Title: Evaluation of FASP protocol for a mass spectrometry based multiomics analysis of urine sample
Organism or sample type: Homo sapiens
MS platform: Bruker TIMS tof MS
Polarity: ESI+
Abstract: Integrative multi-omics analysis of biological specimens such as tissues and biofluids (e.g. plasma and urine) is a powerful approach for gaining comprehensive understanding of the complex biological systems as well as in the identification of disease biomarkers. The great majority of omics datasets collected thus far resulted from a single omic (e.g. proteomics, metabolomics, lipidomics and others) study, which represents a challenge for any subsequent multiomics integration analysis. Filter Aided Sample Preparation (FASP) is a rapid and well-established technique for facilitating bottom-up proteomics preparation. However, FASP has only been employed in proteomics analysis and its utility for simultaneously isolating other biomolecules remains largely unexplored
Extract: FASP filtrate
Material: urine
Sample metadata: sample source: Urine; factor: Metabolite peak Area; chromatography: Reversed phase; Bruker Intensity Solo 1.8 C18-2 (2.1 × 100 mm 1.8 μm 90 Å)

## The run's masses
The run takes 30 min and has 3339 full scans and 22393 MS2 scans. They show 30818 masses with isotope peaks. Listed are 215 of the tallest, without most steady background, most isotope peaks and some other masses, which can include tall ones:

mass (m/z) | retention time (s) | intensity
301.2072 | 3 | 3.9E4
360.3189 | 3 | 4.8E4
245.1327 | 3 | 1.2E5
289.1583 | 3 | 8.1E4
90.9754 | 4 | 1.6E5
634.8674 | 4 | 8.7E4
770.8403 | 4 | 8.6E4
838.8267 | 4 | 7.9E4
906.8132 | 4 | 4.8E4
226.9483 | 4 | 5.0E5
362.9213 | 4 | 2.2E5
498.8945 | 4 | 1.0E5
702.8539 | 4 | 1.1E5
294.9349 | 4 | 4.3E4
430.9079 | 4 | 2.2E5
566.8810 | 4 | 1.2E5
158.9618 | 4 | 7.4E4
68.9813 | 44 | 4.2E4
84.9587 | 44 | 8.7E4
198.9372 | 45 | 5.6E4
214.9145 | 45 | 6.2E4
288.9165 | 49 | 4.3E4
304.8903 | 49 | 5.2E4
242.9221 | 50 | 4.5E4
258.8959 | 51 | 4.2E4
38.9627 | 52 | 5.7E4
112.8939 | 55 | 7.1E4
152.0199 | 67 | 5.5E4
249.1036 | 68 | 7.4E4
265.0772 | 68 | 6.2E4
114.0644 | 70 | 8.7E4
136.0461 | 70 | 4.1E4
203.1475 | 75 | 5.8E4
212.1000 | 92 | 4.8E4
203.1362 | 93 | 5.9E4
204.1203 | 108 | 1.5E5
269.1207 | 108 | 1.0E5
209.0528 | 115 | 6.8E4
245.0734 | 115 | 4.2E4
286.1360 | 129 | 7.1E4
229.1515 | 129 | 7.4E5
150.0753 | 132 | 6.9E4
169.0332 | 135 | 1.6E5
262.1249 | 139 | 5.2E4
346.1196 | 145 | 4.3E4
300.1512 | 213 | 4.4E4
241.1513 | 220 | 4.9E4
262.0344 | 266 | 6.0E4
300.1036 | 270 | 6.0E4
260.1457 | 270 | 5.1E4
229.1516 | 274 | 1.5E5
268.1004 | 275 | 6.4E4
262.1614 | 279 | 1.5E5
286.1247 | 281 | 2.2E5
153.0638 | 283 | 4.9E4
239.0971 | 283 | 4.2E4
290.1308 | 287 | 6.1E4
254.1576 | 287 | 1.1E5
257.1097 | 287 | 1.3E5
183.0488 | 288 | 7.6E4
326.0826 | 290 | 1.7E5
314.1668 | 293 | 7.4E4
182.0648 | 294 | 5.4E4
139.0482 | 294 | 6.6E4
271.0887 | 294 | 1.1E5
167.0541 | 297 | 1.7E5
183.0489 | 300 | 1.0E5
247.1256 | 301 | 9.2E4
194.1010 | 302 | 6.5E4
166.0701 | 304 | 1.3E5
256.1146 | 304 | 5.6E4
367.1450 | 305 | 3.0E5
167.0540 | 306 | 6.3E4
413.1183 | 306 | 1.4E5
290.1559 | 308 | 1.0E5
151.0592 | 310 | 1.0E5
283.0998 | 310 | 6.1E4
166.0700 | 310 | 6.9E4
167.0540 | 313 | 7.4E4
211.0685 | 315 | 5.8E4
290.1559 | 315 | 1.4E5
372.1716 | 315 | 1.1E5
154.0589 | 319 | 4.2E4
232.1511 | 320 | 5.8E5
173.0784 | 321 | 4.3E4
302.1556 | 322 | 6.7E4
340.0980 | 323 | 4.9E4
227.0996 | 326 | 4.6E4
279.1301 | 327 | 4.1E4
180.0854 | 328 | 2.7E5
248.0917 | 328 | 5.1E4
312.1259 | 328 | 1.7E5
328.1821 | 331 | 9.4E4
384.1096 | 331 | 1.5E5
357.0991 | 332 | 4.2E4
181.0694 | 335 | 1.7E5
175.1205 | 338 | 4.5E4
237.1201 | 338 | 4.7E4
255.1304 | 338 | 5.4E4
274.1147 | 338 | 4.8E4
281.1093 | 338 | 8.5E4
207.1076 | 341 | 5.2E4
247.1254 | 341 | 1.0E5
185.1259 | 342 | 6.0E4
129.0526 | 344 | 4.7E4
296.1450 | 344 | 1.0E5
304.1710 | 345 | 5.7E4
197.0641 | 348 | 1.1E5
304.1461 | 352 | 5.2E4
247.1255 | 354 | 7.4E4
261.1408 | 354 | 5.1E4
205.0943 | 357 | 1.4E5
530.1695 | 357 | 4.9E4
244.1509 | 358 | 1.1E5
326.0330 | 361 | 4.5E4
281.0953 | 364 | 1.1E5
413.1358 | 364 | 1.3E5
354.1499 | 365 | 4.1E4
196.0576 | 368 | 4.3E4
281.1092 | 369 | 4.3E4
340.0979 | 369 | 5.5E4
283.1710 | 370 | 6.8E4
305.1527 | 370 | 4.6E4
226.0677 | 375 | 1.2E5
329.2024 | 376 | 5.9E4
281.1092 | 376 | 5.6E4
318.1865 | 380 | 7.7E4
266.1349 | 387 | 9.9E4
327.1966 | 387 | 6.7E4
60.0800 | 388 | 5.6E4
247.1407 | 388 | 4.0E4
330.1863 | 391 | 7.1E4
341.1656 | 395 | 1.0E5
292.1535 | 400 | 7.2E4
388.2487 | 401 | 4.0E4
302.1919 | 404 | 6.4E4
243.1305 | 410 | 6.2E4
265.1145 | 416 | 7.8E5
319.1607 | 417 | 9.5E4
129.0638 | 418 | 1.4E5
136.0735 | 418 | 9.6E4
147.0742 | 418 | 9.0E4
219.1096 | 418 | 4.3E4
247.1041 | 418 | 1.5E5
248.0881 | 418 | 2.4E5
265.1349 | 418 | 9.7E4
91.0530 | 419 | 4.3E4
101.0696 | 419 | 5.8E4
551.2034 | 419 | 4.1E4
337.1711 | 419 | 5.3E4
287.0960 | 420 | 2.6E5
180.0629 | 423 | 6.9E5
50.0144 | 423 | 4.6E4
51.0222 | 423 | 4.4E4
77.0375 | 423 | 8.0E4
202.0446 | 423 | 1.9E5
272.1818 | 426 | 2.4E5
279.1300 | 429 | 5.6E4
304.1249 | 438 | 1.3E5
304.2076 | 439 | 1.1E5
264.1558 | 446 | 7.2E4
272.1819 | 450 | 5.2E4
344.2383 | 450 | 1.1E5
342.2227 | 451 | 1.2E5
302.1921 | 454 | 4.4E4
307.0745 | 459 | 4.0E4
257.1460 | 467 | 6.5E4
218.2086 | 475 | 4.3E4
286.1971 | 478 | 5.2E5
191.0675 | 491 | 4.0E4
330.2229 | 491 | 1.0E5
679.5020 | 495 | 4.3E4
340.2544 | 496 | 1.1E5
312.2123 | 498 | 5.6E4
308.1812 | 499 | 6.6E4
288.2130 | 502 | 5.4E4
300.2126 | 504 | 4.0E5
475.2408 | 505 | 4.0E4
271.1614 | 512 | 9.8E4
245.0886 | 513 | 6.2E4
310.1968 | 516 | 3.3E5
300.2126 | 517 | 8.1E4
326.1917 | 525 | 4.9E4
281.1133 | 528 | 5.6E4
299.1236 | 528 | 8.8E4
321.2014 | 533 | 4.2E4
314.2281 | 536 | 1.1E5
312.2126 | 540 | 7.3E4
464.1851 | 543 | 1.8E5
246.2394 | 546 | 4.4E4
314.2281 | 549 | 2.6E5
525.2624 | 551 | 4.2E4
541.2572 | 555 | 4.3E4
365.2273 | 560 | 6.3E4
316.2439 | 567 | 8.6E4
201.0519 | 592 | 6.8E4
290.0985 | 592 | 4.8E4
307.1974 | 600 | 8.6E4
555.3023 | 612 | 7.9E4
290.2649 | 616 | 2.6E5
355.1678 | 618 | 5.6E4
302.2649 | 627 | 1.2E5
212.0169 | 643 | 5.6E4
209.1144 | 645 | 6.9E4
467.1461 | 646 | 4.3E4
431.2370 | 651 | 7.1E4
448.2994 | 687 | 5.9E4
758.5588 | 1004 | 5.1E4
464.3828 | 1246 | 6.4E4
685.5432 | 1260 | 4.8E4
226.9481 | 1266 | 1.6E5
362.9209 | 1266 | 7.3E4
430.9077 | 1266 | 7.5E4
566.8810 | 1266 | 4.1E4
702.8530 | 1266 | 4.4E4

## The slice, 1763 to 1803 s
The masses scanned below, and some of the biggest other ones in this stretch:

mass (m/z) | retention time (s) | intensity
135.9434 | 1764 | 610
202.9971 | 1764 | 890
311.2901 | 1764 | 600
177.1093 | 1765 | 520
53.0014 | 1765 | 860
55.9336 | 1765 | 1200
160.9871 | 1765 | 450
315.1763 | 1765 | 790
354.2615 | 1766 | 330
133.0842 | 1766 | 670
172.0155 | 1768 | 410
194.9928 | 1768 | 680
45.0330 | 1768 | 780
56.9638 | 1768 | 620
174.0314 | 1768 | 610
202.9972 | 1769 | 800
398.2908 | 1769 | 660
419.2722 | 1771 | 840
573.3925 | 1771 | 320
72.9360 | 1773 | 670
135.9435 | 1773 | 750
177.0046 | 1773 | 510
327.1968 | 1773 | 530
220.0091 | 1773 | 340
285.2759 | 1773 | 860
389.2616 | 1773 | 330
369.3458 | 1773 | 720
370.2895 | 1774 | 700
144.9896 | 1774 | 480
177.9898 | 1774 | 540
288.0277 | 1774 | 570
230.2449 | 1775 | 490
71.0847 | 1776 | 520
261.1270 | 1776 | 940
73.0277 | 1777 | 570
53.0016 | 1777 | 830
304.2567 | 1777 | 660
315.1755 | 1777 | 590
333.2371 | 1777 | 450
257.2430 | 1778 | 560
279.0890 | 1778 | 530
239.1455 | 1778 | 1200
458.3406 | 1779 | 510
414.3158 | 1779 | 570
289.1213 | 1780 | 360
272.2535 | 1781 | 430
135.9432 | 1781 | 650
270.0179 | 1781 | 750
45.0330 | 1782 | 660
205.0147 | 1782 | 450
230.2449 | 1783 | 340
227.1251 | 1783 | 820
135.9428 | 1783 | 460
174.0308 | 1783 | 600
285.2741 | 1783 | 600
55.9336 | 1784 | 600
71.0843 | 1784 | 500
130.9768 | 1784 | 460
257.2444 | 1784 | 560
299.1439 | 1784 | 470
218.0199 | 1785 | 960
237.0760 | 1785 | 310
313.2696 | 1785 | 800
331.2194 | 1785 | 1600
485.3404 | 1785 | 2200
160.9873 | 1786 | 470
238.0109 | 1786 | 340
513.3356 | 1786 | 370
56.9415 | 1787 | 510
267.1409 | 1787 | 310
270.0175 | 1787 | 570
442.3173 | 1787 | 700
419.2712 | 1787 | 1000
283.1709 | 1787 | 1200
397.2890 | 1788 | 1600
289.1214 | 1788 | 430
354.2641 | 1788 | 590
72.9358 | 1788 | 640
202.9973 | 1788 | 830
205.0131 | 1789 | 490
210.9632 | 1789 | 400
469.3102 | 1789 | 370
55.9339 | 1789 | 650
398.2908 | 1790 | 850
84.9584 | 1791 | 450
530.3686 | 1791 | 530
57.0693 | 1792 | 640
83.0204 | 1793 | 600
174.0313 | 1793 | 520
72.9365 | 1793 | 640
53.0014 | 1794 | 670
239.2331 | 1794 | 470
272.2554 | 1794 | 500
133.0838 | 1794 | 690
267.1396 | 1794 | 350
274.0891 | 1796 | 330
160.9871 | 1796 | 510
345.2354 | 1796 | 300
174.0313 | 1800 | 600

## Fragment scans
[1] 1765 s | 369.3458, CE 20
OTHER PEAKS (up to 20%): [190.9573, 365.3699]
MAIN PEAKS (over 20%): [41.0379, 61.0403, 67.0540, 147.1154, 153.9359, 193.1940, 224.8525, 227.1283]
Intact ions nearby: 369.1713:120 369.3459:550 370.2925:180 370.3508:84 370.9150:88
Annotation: By mass alone: 41.0379 C3H5+. Ranked ion formulas (unconfirmed): C22H45N2O2+, score 0.31. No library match.

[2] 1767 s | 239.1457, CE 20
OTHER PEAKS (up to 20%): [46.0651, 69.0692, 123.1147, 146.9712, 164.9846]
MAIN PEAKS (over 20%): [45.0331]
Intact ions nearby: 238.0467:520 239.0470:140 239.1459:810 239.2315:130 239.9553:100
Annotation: [M+H]+ of C10H22O6, probably pentaethylene glycol, OCCOCCOCCOCCOCCO. A better scan would help confirm this.
Chance of each structure for C10H22O6 [M+H]+:
- pentaethylene glycol, OCCOCCOCCOCCOCCO, p=0.72
- not listed, p=0.28

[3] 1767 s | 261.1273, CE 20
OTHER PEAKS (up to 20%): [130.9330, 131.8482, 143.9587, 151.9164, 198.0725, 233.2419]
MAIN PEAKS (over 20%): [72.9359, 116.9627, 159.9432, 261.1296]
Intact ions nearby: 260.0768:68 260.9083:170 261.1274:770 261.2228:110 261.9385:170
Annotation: Tentative composition C10H22NaO6+. This ion alone may not settle the call. Much of the strong signal is not assigned to this ion.

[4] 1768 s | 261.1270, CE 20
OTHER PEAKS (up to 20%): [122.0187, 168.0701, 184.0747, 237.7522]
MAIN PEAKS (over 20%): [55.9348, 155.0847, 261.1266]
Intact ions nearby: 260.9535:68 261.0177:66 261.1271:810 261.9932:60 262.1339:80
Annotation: Tentative composition C10H22NaO6+. This ion alone may not settle the call. Much of the strong signal is not assigned to this ion.

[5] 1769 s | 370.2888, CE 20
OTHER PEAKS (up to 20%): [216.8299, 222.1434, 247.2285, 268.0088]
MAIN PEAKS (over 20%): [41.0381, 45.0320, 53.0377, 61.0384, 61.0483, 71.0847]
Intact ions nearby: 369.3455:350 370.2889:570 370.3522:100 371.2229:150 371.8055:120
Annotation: Tentative composition C21H40NO4+. A better scan would help confirm this.

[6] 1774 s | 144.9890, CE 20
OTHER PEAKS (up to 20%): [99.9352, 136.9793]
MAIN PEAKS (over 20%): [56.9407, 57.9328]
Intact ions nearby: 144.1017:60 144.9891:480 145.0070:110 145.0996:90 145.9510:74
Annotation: Reads as inorganic or metal-containing ion.

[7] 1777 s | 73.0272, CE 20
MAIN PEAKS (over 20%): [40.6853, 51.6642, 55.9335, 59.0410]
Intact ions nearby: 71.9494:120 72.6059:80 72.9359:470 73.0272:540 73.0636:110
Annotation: Tentative composition C3H5O2+. May be an in-source fragment. Much of the strong signal is not assigned to this ion. The spectrum may be mixed.

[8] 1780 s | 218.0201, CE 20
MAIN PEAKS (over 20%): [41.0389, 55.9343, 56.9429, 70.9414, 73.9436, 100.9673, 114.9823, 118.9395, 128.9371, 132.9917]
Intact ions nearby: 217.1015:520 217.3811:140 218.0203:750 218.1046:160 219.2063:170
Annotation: Reads as inorganic or metal-containing ion.

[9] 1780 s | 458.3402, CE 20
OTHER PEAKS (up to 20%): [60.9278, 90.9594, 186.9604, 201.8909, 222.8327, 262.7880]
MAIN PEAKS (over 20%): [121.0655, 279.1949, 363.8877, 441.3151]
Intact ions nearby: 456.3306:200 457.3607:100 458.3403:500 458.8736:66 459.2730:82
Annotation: Mass differences fit NH3 to 441.3151. Ranked ion formulas (unconfirmed): C25H49NO4P+, score 0.18; C32H44NO+, score 0.13. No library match.

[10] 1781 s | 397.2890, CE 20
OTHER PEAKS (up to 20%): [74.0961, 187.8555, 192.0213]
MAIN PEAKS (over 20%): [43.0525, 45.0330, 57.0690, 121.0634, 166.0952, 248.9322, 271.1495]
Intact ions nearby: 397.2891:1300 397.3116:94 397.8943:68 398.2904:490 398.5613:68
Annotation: By mass alone: 74.0961 C4H12N+, 57.0690 C4H9+, 45.0330 C2H5O+, 43.0525 C3H7+. No confident formula. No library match.

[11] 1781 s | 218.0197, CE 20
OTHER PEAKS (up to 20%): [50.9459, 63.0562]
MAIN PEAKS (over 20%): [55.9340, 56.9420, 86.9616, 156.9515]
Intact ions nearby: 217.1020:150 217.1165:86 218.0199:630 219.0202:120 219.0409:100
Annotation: Reads as inorganic or metal-containing ion.

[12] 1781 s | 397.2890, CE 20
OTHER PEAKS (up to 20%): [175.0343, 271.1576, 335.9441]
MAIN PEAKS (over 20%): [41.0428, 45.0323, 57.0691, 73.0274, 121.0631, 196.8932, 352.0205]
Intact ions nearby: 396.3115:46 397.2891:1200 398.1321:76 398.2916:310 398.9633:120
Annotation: By mass alone: 73.0274 C3H5O2+, 57.0691 C4H9+, 45.0323 C2H5O+. No confident formula. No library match.

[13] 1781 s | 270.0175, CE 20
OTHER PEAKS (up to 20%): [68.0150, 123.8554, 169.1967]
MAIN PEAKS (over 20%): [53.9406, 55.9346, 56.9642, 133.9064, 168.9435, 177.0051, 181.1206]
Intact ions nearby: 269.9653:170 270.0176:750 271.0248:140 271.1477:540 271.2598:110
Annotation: Reads as inorganic or metal-containing ion.

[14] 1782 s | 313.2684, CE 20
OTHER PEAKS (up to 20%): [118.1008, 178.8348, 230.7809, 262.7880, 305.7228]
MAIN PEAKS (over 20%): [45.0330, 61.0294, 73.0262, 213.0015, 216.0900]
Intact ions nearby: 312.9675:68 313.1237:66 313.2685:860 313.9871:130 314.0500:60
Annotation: By mass alone: 73.0262 C3H5O2+, 61.0294 C2H5O2+, 45.0330 C2H5O+. No confident formula. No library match.

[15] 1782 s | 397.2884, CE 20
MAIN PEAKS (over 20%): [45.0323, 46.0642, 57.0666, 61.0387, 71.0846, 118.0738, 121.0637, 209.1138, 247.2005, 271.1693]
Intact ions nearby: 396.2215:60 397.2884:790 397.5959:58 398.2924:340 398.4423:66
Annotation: By mass alone: 71.0846 C5H11+, 46.0642 C2H8N+, 45.0323 C2H5O+. No confident formula. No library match.

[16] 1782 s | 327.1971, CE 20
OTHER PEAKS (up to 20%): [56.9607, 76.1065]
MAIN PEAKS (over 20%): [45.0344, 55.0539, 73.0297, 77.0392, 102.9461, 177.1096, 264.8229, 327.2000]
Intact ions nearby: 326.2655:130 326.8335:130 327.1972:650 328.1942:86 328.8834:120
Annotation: By mass alone: 73.0297 C3H5O2+, 55.0539 C4H7+, 45.0344 C2H5O+. Ranked ion formulas (unconfirmed): C14H31O8+, score 0.16. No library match.

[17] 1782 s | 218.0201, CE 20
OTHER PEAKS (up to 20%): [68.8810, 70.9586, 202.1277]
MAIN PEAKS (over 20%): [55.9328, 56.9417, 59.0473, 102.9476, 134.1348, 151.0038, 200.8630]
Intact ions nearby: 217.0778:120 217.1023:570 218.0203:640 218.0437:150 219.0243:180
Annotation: Reads as inorganic or metal-containing ion.

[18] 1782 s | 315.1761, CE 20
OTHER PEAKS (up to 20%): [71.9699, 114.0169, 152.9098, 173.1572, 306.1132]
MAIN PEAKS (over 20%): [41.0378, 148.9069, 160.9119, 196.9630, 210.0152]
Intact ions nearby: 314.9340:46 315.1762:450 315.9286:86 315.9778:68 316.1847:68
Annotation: By mass alone: 114.0169 C4H4NO3+, 41.0378 C3H5+. No confident formula. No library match.

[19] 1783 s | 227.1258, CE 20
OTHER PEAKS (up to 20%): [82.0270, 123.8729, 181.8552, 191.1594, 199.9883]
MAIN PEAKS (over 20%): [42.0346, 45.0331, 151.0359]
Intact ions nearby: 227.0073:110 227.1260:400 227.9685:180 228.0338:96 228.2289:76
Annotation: Tentative composition C12H19O4+. A better scan would help confirm this. Much of the strong signal is not assigned to this ion.

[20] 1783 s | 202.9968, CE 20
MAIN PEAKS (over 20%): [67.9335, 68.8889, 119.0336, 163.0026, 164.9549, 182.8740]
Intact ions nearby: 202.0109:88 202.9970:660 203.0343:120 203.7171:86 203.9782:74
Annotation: Reads as inorganic or metal-containing ion.

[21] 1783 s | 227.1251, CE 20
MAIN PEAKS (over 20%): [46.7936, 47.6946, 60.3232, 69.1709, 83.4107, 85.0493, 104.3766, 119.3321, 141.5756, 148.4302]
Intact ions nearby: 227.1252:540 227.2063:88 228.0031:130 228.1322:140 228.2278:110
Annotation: Tentative composition C12H19O4+. A better scan would help confirm this. Much of the strong signal is not assigned to this ion.

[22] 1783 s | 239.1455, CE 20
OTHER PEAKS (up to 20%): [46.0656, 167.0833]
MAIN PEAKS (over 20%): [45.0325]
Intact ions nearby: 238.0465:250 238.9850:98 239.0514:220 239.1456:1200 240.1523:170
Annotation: Ion C10H23O6+, likely [M+H]+ of C10H22O6; structure open. A better scan would help confirm this.
Chance of each structure for C10H22O6 [M+H]+:
- pentaethylene glycol, OCCOCCOCCOCCOCCO, p=0.27
- not listed, p=0.73

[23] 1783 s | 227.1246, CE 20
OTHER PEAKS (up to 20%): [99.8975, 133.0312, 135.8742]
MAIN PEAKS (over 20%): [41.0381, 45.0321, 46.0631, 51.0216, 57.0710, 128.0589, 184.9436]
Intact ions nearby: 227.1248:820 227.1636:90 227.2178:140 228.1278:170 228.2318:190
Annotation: Tentative composition C12H19O4+. A better scan would help confirm this.
Chance of each structure for C12H18O4 [M+H]+:
- 1,3-Butyleneglycol dimethacrylate, C=C(C)C(=O)OCCC(C)OC(=O)C(=C)C, p=0.19
- COC(=O)C1C2CCC(C2)C1(C)C(=O)OC, p=0.04
- not listed, p=0.77

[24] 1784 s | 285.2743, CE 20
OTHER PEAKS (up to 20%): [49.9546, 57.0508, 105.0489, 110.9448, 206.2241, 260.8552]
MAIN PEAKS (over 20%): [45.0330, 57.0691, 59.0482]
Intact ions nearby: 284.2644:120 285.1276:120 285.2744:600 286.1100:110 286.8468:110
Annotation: By mass alone: 59.0482 C3H7O+, 57.0691 C4H9+, 45.0330 C2H5O+. Ranked ion formulas (unconfirmed): C18H37O2+, score 0.17. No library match. The spectrum may be mixed.

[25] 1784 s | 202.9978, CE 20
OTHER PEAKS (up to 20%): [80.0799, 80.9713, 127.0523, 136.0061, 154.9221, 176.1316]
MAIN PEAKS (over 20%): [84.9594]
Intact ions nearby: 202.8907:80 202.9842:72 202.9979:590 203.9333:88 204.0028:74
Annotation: Reads as inorganic or metal-containing ion. A better scan would help confirm this.

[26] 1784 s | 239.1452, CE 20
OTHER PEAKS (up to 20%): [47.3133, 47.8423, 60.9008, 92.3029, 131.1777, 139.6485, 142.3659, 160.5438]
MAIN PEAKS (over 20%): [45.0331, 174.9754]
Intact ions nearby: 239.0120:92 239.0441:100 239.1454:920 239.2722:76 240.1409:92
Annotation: Ion formula C10H23O6+; adduct and structure open. A better scan would help confirm this. Much of the strong signal is not assigned to this ion.

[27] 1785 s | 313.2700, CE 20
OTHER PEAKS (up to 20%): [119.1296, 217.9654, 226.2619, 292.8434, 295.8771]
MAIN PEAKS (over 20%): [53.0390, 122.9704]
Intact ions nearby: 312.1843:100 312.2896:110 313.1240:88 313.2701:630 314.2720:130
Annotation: Tentative composition C19H37O3+. A better scan would help confirm this. Much of the strong signal is not assigned to this ion.

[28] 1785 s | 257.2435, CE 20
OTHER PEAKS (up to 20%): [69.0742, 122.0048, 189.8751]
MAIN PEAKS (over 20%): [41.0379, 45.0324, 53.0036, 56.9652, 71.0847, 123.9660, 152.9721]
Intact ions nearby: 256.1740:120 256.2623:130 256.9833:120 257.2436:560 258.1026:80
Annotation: By mass alone: 45.0324 C2H5O+, 41.0379 C3H5+. No confident formula. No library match.

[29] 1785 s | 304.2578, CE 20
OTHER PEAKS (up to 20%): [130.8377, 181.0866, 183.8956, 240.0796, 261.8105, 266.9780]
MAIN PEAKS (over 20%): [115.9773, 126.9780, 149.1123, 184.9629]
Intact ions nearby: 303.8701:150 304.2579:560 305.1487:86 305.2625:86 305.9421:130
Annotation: Tentative composition C18H35NNaO+. This ion alone may not settle the call. Much of the strong signal is not assigned to this ion.

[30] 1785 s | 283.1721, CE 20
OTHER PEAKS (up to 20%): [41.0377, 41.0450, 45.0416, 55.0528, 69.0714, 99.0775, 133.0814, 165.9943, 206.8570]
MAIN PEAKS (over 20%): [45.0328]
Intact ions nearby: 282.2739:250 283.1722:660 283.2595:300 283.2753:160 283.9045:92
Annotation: Tentative composition C12H27O7+. A better scan would help confirm this. The spectrum may be mixed.
Chance of each structure for C12H26O7 [M+H]+:
- Hexaethylene glycol, OCCOCCOCCOCCOCCOCCO, p=0.28
- not listed, p=0.72

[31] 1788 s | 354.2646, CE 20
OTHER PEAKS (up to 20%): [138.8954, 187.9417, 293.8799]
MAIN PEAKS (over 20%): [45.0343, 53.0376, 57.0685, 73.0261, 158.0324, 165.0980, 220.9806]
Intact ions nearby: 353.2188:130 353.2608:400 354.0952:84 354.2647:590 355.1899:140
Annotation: By mass alone: 73.0261 C3H5O2+, 57.0685 C4H9+, 45.0343 C2H5O+. Ranked ion formulas (unconfirmed): C20H36NO4+, score 0.14. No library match.

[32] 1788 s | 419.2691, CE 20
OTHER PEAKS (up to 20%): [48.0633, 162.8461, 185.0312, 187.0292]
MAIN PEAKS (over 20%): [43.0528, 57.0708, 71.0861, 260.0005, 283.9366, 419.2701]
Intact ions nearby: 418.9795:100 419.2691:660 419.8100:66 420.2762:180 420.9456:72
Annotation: By mass alone: 71.0861 C5H11+, 57.0708 C4H9+, 43.0528 C3H7+. No confident formula. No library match.

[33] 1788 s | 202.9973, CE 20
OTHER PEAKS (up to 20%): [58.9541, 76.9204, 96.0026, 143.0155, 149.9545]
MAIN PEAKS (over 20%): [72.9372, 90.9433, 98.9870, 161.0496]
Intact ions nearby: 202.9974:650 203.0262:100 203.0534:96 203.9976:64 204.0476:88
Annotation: Reads as inorganic or metal-containing ion.

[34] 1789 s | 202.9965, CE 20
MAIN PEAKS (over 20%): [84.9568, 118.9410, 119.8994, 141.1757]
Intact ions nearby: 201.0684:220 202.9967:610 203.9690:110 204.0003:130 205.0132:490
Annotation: Reads as inorganic or metal-containing ion.

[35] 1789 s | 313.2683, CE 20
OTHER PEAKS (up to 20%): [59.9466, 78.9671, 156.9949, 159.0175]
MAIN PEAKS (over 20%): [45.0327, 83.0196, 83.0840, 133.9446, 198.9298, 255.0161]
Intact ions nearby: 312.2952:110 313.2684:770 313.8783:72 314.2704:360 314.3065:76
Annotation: Tentative composition C19H37O3+. A better scan would help confirm this.

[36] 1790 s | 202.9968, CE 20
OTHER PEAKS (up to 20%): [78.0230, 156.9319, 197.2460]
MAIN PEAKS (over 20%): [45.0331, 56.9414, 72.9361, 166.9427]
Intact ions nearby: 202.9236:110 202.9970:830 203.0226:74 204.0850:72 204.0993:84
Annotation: Reads as inorganic or metal-containing ion.

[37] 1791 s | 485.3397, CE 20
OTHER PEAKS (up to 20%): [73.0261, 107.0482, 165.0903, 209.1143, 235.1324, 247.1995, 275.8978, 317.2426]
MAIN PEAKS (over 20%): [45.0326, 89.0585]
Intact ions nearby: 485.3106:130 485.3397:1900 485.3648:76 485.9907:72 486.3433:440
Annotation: By mass alone: 89.0585 C4H9O2+, 45.0326 C2H5O+. Possible markers: 89.0585 (polyethylene glycol unit). Ranked ion formulas (unconfirmed): C26H49N2O4S+, score 0.09. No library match.

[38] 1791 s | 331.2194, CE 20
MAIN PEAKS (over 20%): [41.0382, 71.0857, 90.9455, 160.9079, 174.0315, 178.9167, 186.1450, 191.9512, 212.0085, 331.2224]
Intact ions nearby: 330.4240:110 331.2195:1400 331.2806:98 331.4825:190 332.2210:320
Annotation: By mass alone: 71.0857 C5H11+, 41.0382 C3H5+. No confident formula. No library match.

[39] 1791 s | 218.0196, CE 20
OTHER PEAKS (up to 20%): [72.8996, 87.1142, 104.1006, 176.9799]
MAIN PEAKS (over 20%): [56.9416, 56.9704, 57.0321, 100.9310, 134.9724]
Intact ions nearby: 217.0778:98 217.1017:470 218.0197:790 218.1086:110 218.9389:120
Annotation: Reads as inorganic or metal-containing ion.

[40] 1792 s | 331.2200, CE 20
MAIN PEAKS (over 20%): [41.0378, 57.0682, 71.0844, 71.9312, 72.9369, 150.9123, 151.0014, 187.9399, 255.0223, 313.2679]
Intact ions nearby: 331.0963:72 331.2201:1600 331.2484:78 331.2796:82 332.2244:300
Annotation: Tentative composition C16H31N2O5+. The call may need more than this one scan. Much of the strong signal is not assigned to this ion.

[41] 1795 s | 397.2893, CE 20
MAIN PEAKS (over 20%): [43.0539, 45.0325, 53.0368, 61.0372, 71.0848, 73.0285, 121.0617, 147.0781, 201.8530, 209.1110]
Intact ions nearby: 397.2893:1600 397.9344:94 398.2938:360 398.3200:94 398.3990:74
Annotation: By mass alone: 73.0285 C3H5O2+, 71.0848 C5H11+, 45.0325 C2H5O+, 43.0539 C3H7+. No confident formula. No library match.

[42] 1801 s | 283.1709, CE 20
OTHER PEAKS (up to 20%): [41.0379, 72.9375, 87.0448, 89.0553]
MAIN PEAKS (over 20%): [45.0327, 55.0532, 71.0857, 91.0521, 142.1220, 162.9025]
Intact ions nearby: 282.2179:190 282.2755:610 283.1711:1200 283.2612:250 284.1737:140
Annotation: Tentative composition C12H27O7+. A better scan would help confirm this.
Chance of each structure for C12H26O7 [M+H]+:
- Hexaethylene glycol, OCCOCCOCCOCCOCCOCCO, p=0.28
- not listed, p=0.72

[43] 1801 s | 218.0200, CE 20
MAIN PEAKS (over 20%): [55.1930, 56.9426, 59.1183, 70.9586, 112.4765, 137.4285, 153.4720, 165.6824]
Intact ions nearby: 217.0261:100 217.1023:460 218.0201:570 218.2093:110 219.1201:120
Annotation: Reads as inorganic or metal-containing ion. A better scan would help confirm this.

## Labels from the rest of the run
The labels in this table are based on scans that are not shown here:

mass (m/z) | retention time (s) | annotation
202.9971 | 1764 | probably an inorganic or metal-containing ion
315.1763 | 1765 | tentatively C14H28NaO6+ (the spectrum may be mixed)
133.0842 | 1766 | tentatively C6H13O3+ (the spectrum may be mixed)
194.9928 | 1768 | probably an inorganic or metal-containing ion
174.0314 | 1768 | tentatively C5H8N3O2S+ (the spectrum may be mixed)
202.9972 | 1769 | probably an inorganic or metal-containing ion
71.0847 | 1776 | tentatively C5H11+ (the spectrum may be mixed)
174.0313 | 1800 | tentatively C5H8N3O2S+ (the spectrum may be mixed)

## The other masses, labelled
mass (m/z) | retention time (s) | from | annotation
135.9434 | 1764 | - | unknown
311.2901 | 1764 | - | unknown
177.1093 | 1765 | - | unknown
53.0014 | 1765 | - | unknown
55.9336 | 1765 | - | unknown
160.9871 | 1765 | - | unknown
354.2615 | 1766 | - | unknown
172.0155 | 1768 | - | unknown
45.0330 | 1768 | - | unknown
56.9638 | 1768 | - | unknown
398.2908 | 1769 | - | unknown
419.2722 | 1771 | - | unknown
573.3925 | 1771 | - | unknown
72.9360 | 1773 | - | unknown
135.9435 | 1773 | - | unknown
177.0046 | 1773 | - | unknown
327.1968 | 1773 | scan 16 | unknown
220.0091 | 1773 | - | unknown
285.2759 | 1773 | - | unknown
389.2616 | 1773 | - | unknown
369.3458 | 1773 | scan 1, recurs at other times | unknown (perhaps background, or a peak's tail)
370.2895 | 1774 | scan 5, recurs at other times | tentatively C21H40NO4+ (perhaps background, or a peak's tail)
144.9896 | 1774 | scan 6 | probably an inorganic or metal-containing ion
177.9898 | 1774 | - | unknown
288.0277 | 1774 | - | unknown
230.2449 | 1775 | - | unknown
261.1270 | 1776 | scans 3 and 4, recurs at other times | tentatively C10H22NaO6+ (the spectrum may be mixed) (perhaps background, or a peak's tail)
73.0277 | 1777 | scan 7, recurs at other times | tentatively C3H5O2+ (the spectrum may be mixed) (perhaps background, or a peak's tail)
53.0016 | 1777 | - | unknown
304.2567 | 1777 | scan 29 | tentatively C18H35NNaO+ (the spectrum may be mixed)
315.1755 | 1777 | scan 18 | unknown
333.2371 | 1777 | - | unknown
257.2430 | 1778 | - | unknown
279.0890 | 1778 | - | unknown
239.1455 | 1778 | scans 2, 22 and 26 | likely pentaethylene glycol, C10H22O6 [M+H]+, usually a lab contaminant
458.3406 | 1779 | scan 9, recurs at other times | unknown (perhaps background, or a peak's tail)
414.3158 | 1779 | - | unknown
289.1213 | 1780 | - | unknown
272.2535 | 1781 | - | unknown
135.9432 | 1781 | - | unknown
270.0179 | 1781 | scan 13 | probably an inorganic or metal-containing ion
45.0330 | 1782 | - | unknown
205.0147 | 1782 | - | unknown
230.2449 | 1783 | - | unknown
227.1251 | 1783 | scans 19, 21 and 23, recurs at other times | tentatively C12H19O4+ (the spectrum may be mixed) (perhaps background, or a peak's tail)
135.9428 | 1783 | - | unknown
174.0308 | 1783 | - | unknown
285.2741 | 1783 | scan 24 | unknown
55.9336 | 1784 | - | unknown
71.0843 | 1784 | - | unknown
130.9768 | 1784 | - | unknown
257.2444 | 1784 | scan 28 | unknown
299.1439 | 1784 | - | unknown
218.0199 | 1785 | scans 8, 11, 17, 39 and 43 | probably an inorganic or metal-containing ion
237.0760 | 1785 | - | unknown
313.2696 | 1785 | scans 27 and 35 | tentatively C19H37O3+ (the spectrum may be mixed)
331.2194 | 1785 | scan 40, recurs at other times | tentatively C16H31N2O5+ (the spectrum may be mixed) (perhaps background, or a peak's tail)
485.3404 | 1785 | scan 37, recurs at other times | unknown (perhaps background, or a peak's tail)
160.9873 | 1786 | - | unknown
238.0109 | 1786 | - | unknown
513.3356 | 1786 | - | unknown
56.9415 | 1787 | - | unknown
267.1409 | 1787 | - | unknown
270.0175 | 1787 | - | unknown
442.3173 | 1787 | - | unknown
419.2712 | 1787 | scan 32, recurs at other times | unknown (perhaps background, or a peak's tail)
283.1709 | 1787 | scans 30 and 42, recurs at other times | tentatively C12H27O7+ (the spectrum may be mixed) (perhaps background, or a peak's tail)
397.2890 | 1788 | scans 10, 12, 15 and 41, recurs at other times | unknown (perhaps background, or a peak's tail)
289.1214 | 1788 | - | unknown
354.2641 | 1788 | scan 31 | unknown
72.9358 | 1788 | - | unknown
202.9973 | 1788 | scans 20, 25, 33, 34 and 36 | probably an inorganic or metal-containing ion
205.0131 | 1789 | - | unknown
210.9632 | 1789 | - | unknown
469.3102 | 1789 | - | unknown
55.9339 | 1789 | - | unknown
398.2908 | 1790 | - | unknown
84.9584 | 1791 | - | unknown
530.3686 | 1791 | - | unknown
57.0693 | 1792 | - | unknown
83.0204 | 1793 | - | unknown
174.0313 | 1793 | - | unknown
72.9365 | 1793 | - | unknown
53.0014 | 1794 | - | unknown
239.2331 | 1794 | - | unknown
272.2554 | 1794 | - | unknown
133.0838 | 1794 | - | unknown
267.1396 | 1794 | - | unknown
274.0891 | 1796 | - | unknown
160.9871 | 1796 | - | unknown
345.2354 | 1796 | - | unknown